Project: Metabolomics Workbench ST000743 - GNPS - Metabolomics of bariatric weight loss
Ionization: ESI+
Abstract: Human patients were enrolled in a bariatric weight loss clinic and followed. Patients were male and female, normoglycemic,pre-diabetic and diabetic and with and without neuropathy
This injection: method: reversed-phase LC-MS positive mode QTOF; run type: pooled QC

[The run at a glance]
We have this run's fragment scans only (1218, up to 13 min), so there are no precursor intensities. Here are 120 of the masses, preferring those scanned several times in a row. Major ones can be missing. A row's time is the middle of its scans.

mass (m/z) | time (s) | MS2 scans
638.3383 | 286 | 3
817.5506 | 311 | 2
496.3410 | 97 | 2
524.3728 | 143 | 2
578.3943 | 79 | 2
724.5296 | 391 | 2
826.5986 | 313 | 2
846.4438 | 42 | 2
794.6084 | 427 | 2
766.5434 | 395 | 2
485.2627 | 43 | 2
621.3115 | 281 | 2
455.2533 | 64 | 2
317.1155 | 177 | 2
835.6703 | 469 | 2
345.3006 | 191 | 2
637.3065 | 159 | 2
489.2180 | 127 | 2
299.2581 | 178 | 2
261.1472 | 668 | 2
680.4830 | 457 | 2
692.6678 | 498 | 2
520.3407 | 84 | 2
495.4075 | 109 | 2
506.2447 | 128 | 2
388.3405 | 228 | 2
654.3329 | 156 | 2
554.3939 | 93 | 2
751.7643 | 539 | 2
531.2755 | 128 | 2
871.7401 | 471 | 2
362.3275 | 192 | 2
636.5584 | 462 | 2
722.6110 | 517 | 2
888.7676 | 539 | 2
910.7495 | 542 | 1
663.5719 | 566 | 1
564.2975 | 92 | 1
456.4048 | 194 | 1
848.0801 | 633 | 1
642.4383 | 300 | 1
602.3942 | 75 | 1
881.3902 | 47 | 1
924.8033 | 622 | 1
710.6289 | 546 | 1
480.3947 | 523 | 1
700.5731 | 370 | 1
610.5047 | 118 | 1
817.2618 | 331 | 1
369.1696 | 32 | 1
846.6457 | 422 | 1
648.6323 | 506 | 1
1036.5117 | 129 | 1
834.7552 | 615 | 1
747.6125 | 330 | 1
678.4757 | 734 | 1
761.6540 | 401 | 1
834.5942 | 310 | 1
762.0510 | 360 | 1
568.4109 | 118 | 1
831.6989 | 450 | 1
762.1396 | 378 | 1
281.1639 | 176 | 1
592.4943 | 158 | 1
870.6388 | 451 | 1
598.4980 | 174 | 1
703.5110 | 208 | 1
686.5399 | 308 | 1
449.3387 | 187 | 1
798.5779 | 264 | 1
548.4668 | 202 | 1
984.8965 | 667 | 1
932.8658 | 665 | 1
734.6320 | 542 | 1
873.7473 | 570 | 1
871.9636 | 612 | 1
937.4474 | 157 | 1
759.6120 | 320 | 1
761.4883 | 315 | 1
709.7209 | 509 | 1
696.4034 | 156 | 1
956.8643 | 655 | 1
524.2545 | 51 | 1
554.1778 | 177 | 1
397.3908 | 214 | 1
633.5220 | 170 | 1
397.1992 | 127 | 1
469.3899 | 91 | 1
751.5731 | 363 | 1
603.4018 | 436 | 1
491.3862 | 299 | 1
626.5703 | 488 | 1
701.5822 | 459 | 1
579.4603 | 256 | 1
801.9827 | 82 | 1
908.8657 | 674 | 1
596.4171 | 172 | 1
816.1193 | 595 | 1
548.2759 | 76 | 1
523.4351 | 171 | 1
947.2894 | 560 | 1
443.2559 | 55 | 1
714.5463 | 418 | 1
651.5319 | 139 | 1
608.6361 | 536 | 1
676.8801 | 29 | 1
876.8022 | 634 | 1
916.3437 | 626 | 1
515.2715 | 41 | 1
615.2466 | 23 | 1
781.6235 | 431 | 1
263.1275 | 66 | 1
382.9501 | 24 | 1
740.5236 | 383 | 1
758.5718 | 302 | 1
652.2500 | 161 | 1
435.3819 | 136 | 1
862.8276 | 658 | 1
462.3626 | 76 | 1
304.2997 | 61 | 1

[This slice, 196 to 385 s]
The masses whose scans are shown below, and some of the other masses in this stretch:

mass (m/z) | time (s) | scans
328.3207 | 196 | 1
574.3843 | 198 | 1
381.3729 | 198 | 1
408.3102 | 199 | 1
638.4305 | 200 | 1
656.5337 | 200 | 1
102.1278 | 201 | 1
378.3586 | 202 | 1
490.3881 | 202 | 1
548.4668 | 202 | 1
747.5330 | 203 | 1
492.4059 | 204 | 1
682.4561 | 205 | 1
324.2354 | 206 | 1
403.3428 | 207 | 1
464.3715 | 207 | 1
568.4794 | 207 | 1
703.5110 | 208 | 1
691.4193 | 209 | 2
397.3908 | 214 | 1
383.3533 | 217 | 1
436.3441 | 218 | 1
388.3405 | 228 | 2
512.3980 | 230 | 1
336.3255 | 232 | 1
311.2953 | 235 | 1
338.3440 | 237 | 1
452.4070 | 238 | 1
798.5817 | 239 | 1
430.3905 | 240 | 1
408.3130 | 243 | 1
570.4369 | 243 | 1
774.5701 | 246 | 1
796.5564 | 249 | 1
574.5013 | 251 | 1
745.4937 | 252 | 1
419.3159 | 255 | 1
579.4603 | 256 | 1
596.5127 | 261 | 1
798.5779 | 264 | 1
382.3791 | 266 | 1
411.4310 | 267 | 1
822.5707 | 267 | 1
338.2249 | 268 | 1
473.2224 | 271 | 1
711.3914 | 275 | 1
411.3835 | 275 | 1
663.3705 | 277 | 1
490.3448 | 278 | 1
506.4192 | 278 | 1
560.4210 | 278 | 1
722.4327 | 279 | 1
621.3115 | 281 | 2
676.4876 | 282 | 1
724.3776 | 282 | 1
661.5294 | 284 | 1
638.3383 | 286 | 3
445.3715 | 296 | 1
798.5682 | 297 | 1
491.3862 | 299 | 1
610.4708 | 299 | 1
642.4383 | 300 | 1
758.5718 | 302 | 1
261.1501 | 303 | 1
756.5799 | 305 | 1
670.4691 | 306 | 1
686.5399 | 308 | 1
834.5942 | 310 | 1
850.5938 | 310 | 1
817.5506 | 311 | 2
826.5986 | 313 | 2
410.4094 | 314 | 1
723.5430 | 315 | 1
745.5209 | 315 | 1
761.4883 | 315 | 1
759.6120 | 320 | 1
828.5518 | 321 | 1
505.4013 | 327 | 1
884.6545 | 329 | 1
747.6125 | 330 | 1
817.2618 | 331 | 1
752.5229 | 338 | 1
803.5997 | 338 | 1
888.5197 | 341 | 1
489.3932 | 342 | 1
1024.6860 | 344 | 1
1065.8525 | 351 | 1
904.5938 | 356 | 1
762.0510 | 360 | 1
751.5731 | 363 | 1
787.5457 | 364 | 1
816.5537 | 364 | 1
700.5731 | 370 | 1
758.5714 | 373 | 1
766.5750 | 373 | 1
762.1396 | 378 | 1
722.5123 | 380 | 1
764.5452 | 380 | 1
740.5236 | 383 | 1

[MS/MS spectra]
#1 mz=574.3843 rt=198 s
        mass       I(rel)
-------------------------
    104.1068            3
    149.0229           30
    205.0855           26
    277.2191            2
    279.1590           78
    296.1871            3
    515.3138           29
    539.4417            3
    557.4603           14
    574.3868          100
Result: C28H58NNaO7P+; most likely C28H58NO7P as [M+Na]+. No structure assigned. Class: Glycerophospholipids.
Peak assignments: m/z 574.3868 C28H58NNaO7P+ precursor; m/z 515.3138 C25H49NaO7P+; m/z 279.1590 C16H23O4+; m/z 205.0855 C12H13O3+; m/z 149.0229 C8H5O3+

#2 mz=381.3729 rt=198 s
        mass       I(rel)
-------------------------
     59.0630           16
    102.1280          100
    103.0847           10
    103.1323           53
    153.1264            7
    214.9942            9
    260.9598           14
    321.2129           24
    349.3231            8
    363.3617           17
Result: Losses from the precursor: H2O to 363.3617. Small ions: 102.1280 C6H16N+.

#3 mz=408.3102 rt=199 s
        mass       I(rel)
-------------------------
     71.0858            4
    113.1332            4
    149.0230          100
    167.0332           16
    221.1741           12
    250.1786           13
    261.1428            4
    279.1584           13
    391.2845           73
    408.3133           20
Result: C24H42NO4+; most likely C24H38O4 as [M+NH4]+. No structure assigned. Class: Benzene and substituted derivatives.
Peak assignments: m/z 408.3133 C24H42NO4+ precursor; m/z 391.2845 C24H39O4+; m/z 279.1584 C16H23O4+; m/z 250.1786 C15H24NO2+; m/z 221.1741 C11H25O4+; m/z 167.0332 C8H7O4+; m/z 149.0230 C8H5O3+

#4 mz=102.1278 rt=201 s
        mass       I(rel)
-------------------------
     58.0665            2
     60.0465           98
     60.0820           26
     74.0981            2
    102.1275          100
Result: Ion formula probably C6H16N+.

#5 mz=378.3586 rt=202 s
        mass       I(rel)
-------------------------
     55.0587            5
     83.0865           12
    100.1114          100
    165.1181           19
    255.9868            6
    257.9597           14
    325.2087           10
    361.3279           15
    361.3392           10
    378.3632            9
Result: Small ions: 100.1114 C6H14N+, 83.0865 C6H11+.

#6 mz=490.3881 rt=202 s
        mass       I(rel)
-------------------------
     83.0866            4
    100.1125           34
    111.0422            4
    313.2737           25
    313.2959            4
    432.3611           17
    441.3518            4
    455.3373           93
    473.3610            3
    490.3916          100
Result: C30H52NO4+; most likely C30H51NO4 as [M+H]+. No structure assigned.

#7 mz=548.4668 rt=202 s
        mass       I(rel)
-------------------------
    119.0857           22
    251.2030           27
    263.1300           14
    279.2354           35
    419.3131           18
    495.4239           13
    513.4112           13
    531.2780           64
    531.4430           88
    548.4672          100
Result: Small ions: 119.0857 C9H11+.

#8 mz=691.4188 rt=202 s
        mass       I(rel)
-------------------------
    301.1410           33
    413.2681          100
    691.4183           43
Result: Ion formula probably C40H60NaO8+. This scan alone may not settle the call.
Peak assignments: m/z 691.4183 C40H60NaO8+ precursor; m/z 301.1410 C16H22NaO4+

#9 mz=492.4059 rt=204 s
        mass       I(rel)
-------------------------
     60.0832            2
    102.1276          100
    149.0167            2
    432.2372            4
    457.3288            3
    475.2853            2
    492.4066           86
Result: Ion formula probably C30H54NO4+. This scan alone may not settle the call.
Peak assignments: m/z 492.4066 C30H54NO4+ precursor; m/z 102.1276 C6H16N+

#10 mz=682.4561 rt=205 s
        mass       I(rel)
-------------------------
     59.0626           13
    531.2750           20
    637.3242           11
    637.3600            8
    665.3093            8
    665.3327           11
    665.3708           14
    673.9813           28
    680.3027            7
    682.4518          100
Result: No annotation.

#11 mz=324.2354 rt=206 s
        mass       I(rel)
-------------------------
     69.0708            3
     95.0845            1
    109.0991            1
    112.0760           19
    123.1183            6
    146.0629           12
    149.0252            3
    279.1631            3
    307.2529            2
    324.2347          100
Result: Tentative formulas, best first: C19H34NOS+, score 0.75. Top candidate: [M+H]+ of C19H33NOS. If C19H34NOS+: assigned ions: 146.0629 C6H12NOS+, 112.0760 C6H10NO+, 95.0845 C7H11+, 69.0708 C5H9+.

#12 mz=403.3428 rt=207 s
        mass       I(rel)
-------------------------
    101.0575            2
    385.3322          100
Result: [M+H]+ of C23H46O5; a weak lead is [3-hydroxy-2,2-bis(hydroxymethyl)propyl] octadecanoate, CCCCCCCCCCCCCCCCCC(=O)OCC(CO)(CO)CO or something close to it. Class: Fatty Acyls.
Chance of each structure for C23H46O5 [M+H]+: [3-hydroxy-2,2-bis(hydroxymethyl)propyl] octadecanoate, CCCCCCCCCCCCCCCCCC(=O)OCC(CO)(CO)CO, p=22%; CC(CCC(C(=O)OCC(CO)(CO)CO)C(C)CC(C)(C)C)CC(C)(C)C, p=6%; not listed, p=72%
Peak assignments: m/z 385.3322 C23H45O4+

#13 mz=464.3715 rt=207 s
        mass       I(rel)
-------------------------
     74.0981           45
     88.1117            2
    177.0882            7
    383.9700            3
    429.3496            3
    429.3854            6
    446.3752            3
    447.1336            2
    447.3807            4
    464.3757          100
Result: Ion formula probably C28H50NO4+. This scan alone may not settle the call.

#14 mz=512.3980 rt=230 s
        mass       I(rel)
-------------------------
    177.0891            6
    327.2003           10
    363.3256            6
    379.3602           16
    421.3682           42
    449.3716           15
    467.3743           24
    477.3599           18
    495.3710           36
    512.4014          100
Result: Losses from the precursor: NH3 to 495.3710, H2O + NH3 to 477.3599, CH3NO to 467.3743.

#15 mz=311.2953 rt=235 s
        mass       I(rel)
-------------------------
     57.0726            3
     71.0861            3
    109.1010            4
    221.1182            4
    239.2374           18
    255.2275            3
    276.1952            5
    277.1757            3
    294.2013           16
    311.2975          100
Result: Small ions: 109.1010 C8H13+, 71.0861 C5H11+.

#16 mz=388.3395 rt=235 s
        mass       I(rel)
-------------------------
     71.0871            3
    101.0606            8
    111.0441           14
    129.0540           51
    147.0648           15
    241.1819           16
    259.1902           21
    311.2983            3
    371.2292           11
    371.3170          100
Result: Ion formula probably C22H46NO4+.
Chance of each structure for C22H42O4 [M+NH4]+: Di(2-ethylhexyl) adipate, CCCCC(CC)COC(=O)CCCCC(=O)OCC(CC)CCCC, p=20%; Dioctyl adipate, CCCCCCCCOC(=O)CCCCC(=O)OCCCCCCCC, p=8%; not listed, p=72%
Peak assignments: m/z 371.3170 C22H43O4+; m/z 259.1902 C14H27O4+; m/z 147.0648 C6H11O4+; m/z 129.0540 C6H9O3+; m/z 111.0441 C6H7O2+; m/z 101.0606 C5H9O2+

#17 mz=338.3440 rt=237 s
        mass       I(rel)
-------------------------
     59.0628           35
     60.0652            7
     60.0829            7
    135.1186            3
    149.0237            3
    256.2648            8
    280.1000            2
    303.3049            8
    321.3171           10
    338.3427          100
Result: Losses from the precursor: NH3 to 321.3171, H2O + NH3 to 303.3049.

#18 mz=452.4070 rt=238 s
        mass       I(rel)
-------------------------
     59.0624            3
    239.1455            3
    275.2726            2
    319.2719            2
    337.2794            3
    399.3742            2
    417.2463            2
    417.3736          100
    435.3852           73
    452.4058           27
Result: C28H54NO3+; most likely C28H50O3 as [M+NH4]+. No structure assigned.
Chance of each structure for C28H50O3 [M+NH4]+: 15-(5-nonylfuran-2-yl)pentadecanoic acid, CCCCCCCCCc1ccc(CCCCCCCCCCCCCCC(=O)O)o1, p=40%; not listed, p=60%
Peak assignments: m/z 452.4058 C28H54NO3+ precursor; m/z 435.3852 C28H51O3+; m/z 417.3736 C28H49O2+

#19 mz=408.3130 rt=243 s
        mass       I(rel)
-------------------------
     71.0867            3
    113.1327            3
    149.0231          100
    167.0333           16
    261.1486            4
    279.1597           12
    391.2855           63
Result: C24H42NO4+; most likely C24H38O4 as [M+NH4]+. No structure assigned. Class: Benzene and substituted derivatives.
Peak assignments: m/z 391.2855 C24H39O4+; m/z 279.1597 C16H23O4+; m/z 167.0333 C8H7O4+; m/z 149.0231 C8H5O3+

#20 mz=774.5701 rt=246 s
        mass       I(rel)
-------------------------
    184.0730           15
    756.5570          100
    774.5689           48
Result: Probably PC 34:2;O, C42H80NO9P, as [M+H]+.
Peak assignments: m/z 774.5689 C42H81NO9P+ precursor; m/z 756.5570 C42H79NO8P+; m/z 184.0730 C5H15NO4P+

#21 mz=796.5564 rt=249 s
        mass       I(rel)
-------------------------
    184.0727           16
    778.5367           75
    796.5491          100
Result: Comes out with scan 20, and the two masses fit one molecule, C42H80NO9P, as [M+H]+ there and [M+Na]+ here. From this scan alone: Ion formula probably C44H79NO9P+.
Peak assignments: m/z 796.5491 C44H79NO9P+ precursor; m/z 778.5367 C44H77NO8P+; m/z 184.0727 C5H15NO4P+

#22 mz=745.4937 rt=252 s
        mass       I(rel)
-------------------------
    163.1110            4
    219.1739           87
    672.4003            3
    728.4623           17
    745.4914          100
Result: Tentatively CC(C)(C)c1cc(Cn2c(=O)n(Cc3cc(C(C)(C)C)c(O)c(C(C)(C)C)c3)c(=O)n(Cc3cc(C(C)(C)C)c(O)c(C(C)(C)C)c3)c2=O)ccc1O (C44H61N3O6, [M+NH4]+). Class: Benzene and substituted derivatives.
Chance of each structure for C44H61N3O6 [M+NH4]+: CC(C)(C)c1cc(Cn2c(=O)n(Cc3cc(C(C)(C)C)c(O)c(C(C)(C)C)c3)c(=O)n(Cc3cc(C(C)(C)C)c(O)c(C(C)(C)C)c3)c2=O)ccc1O, p=67%; not listed, p=33%
Peak assignments: m/z 745.4914 C44H65N4O6+ precursor; m/z 728.4623 C44H62N3O6+; m/z 219.1739 C15H23O+; m/z 163.1110 C11H15O+

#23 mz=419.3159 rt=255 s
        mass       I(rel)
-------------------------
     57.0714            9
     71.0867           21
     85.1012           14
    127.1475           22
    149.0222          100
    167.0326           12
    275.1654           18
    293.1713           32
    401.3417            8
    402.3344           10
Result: Small ions: 127.1475 C9H19+, 85.1012 C6H13+.

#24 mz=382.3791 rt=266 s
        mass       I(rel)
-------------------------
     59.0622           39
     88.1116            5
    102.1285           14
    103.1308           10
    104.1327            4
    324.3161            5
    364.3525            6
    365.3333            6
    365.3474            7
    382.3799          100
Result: Small ions: 102.1285 C6H16N+, 88.1116 C5H14N+.

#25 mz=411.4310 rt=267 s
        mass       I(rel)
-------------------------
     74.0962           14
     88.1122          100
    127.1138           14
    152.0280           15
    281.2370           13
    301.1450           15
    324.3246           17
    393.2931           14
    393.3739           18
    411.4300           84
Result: Ion formula probably C26H55N2O+.

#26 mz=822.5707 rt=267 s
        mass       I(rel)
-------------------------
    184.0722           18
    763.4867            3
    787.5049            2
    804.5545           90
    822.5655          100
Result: Probably PC 38:6;O, C46H80NO9P, as [M+H]+.
Peak assignments: m/z 822.5655 C46H81NO9P+ precursor; m/z 804.5545 C46H79NO8P+; m/z 184.0722 C5H15NO4P+

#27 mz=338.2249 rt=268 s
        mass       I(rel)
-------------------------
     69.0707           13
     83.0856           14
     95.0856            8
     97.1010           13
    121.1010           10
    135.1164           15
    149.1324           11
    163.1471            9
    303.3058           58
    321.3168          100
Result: Small ions: 149.1324 C11H17+, 135.1164 C10H15+, 121.1010 C9H13+, 97.1010 C7H13+, 95.0856 C7H11+, 83.0856 C6H11+, 69.0707 C5H9+.

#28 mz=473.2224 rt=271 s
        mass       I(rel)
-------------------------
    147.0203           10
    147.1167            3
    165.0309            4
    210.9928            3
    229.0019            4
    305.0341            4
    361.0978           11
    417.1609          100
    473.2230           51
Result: Tentative formulas, best first: C23H39O6P2+, score 0.26.

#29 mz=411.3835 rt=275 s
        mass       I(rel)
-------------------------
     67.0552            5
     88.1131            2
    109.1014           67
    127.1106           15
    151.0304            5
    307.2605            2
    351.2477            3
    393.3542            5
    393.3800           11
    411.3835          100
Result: Ion formula probably C26H51O3+. This scan alone may not settle the call.
Chance of each structure for C26H50O3 [M+H]+: 4-(oxolan-2-yl)butan-2-yl octadecanoate, CCCCCCCCCCCCCCCCCC(=O)OC(C)CCC1CCCO1, p=10%; 6-(oxiran-2-yl)hexyl octadecanoate, CCCCCCCCCCCCCCCCCC(=O)OCCCCCCC1CO1, p=5%; octyl (Z,12R)-12-hydroxyoctadec-9-enoate, CCCCCCCCOC(=O)CCCCCCCC=CCC(O)CCCCCC, p=3%; 3-hydroxy-oxacycloheptacosan-2-one, O=C1OCCCCCCCCCCCCCCCCCCCCCCCCC1O, p=3%; not listed, p=79%
Peak assignments: m/z 411.3835 C26H51O3+ precursor; m/z 127.1106 C8H15O+; m/z 109.1014 C8H13+; m/z 67.0552 C5H7+

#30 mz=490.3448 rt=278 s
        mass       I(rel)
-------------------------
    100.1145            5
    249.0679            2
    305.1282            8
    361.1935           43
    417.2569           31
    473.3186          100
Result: Ion formula probably C29H49NO3P+.
Peak assignments: m/z 473.3186 C29H46O3P+; m/z 417.2569 C25H38O3P+; m/z 361.1935 C21H30O3P+; m/z 305.1282 C17H22O3P+

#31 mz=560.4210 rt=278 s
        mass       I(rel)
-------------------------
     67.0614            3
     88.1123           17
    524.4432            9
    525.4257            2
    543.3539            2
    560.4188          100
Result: Losses from the precursor: HCl to 524.4432. Small ions: 88.1123 C5H14N+.

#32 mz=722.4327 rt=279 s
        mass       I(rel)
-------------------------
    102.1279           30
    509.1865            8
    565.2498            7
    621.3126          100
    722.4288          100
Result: Small ions: 102.1279 C6H16N+. Tentative formulas, best first: C35H64NO14+, score 0.18.

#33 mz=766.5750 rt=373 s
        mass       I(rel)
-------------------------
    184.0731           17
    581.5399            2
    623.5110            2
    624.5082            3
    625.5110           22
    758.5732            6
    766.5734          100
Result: [M+H]+ of PC O-36:5, C44H80NO7P (rule-based lipid annotation).
Peak assignments: m/z 766.5734 C44H81NO7P+ precursor; m/z 184.0731 C5H15NO4P+

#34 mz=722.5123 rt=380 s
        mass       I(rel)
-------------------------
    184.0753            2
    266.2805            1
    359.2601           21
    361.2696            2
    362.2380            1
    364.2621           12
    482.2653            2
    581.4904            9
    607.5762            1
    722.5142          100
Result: Composition C41H73NO7P+; not identified further. Class: Glycerophospholipids.
Peak assignments: m/z 722.5142 C41H73NO7P+ precursor; m/z 482.2653 C25H41NO6P+; m/z 184.0753 C12H10NO+

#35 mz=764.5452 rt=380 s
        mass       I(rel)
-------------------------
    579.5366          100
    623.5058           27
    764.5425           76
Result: Lipid: PS 34:0 (C40H78NO10P, [M+H]+).
Peak assignments: m/z 764.5425 C40H79NO10P+ precursor; m/z 579.5366 C37H71O4+

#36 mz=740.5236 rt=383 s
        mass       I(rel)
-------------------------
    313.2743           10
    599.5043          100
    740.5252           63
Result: Composition C41H75NO8P+; not identified further. Class: Glycerophospholipids.
Peak assignments: m/z 740.5252 C41H75NO8P+ precursor; m/z 599.5043 C39H67O4+; m/z 313.2743 C19H37O3+

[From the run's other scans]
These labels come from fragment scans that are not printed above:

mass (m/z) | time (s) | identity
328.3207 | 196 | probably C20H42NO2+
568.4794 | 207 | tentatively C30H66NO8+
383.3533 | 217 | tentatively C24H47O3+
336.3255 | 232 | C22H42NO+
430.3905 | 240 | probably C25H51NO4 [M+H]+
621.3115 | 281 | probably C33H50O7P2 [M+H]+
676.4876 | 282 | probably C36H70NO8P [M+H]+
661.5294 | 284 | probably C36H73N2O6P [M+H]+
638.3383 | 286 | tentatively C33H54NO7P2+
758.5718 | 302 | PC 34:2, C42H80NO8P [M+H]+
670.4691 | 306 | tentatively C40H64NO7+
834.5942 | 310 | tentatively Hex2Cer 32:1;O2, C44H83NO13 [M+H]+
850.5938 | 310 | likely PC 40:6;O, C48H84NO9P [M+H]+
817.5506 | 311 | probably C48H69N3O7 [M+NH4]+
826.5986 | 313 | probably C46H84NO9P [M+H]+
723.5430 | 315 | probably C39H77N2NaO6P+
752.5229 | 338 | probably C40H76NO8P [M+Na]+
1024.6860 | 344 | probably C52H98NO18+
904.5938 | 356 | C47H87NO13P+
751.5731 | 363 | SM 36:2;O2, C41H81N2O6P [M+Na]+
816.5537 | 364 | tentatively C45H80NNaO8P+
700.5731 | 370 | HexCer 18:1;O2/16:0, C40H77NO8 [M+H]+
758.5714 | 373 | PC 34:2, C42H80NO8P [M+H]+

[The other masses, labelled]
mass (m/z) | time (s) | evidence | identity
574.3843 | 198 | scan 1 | probably C28H58NO7P [M+Na]+
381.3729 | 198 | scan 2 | no label
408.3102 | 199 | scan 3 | probably C24H38O4 [M+NH4]+
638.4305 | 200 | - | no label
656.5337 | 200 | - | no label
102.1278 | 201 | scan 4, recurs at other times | tentatively C6H16N+ (perhaps background, or a peak's tail)
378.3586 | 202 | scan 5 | no label
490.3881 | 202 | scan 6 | probably C30H51NO4 [M+H]+
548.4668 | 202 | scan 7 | no label
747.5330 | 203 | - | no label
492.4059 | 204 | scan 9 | tentatively C30H54NO4+
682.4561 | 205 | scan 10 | no label
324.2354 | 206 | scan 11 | no label
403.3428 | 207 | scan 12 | tentatively [3-hydroxy-2,2-bis(hydroxymethyl)propyl] octadecanoate or an isomer, C23H46O5 [M+H]+, usually a lab contaminant
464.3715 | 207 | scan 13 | tentatively C28H50NO4+
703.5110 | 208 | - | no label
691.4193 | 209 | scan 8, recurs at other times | tentatively C40H60NaO8+ (perhaps background, or a peak's tail)
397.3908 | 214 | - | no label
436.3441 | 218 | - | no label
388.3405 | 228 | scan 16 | tentatively C22H46NO4+
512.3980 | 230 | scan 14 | no label
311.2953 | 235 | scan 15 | no label
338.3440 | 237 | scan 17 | no label
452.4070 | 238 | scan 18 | probably C28H50O3 [M+NH4]+
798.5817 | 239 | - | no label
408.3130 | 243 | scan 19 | probably C24H38O4 [M+NH4]+
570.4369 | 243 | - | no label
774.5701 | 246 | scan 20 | likely PC 34:2;O, C42H80NO9P [M+H]+
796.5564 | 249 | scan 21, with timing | tentatively C44H79NO9P+, though it may just be [M+Na]+ of the molecule that gives 774.5701 (likely PC 34:2;O)
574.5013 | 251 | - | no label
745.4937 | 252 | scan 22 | tentatively CC(C)(C)c1cc(Cn2c(=O)n(Cc3cc(C(C)(C)C)c(O)c(C(C)(C)C)c3)c(=O)n(Cc3cc(C(C)(C)C)c(O)c(C(C)(C)C)c3)c2=O)ccc1O, C44H61N3O6 [M+NH4]+, usually a lab contaminant
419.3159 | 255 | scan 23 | no label
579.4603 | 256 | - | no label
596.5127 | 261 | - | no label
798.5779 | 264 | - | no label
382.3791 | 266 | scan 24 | no label
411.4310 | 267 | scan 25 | tentatively C26H55N2O+
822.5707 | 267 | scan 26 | likely PC 38:6;O, C46H80NO9P [M+H]+
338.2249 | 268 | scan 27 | no label
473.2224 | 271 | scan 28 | no label
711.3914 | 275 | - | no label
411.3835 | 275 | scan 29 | tentatively C26H51O3+
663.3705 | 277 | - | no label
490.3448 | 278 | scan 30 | tentatively C29H49NO3P+
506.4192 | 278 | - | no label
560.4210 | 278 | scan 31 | no label
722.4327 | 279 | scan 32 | no label
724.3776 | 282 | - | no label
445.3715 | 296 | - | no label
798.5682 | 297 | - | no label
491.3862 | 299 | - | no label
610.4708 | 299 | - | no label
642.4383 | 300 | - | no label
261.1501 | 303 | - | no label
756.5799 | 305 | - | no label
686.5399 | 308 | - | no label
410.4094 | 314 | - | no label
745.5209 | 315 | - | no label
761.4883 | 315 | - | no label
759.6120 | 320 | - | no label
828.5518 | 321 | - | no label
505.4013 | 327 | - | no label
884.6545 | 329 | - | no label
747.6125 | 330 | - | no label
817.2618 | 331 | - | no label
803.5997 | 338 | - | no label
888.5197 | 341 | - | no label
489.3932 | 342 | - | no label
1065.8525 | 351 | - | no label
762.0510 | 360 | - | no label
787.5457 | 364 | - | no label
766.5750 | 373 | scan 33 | PC O-36:5, C44H80NO7P [M+H]+
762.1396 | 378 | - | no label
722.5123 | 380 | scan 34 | C41H73NO7P+
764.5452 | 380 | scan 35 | PS 34:0, C40H78NO10P [M+H]+
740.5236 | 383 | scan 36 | C41H75NO8P+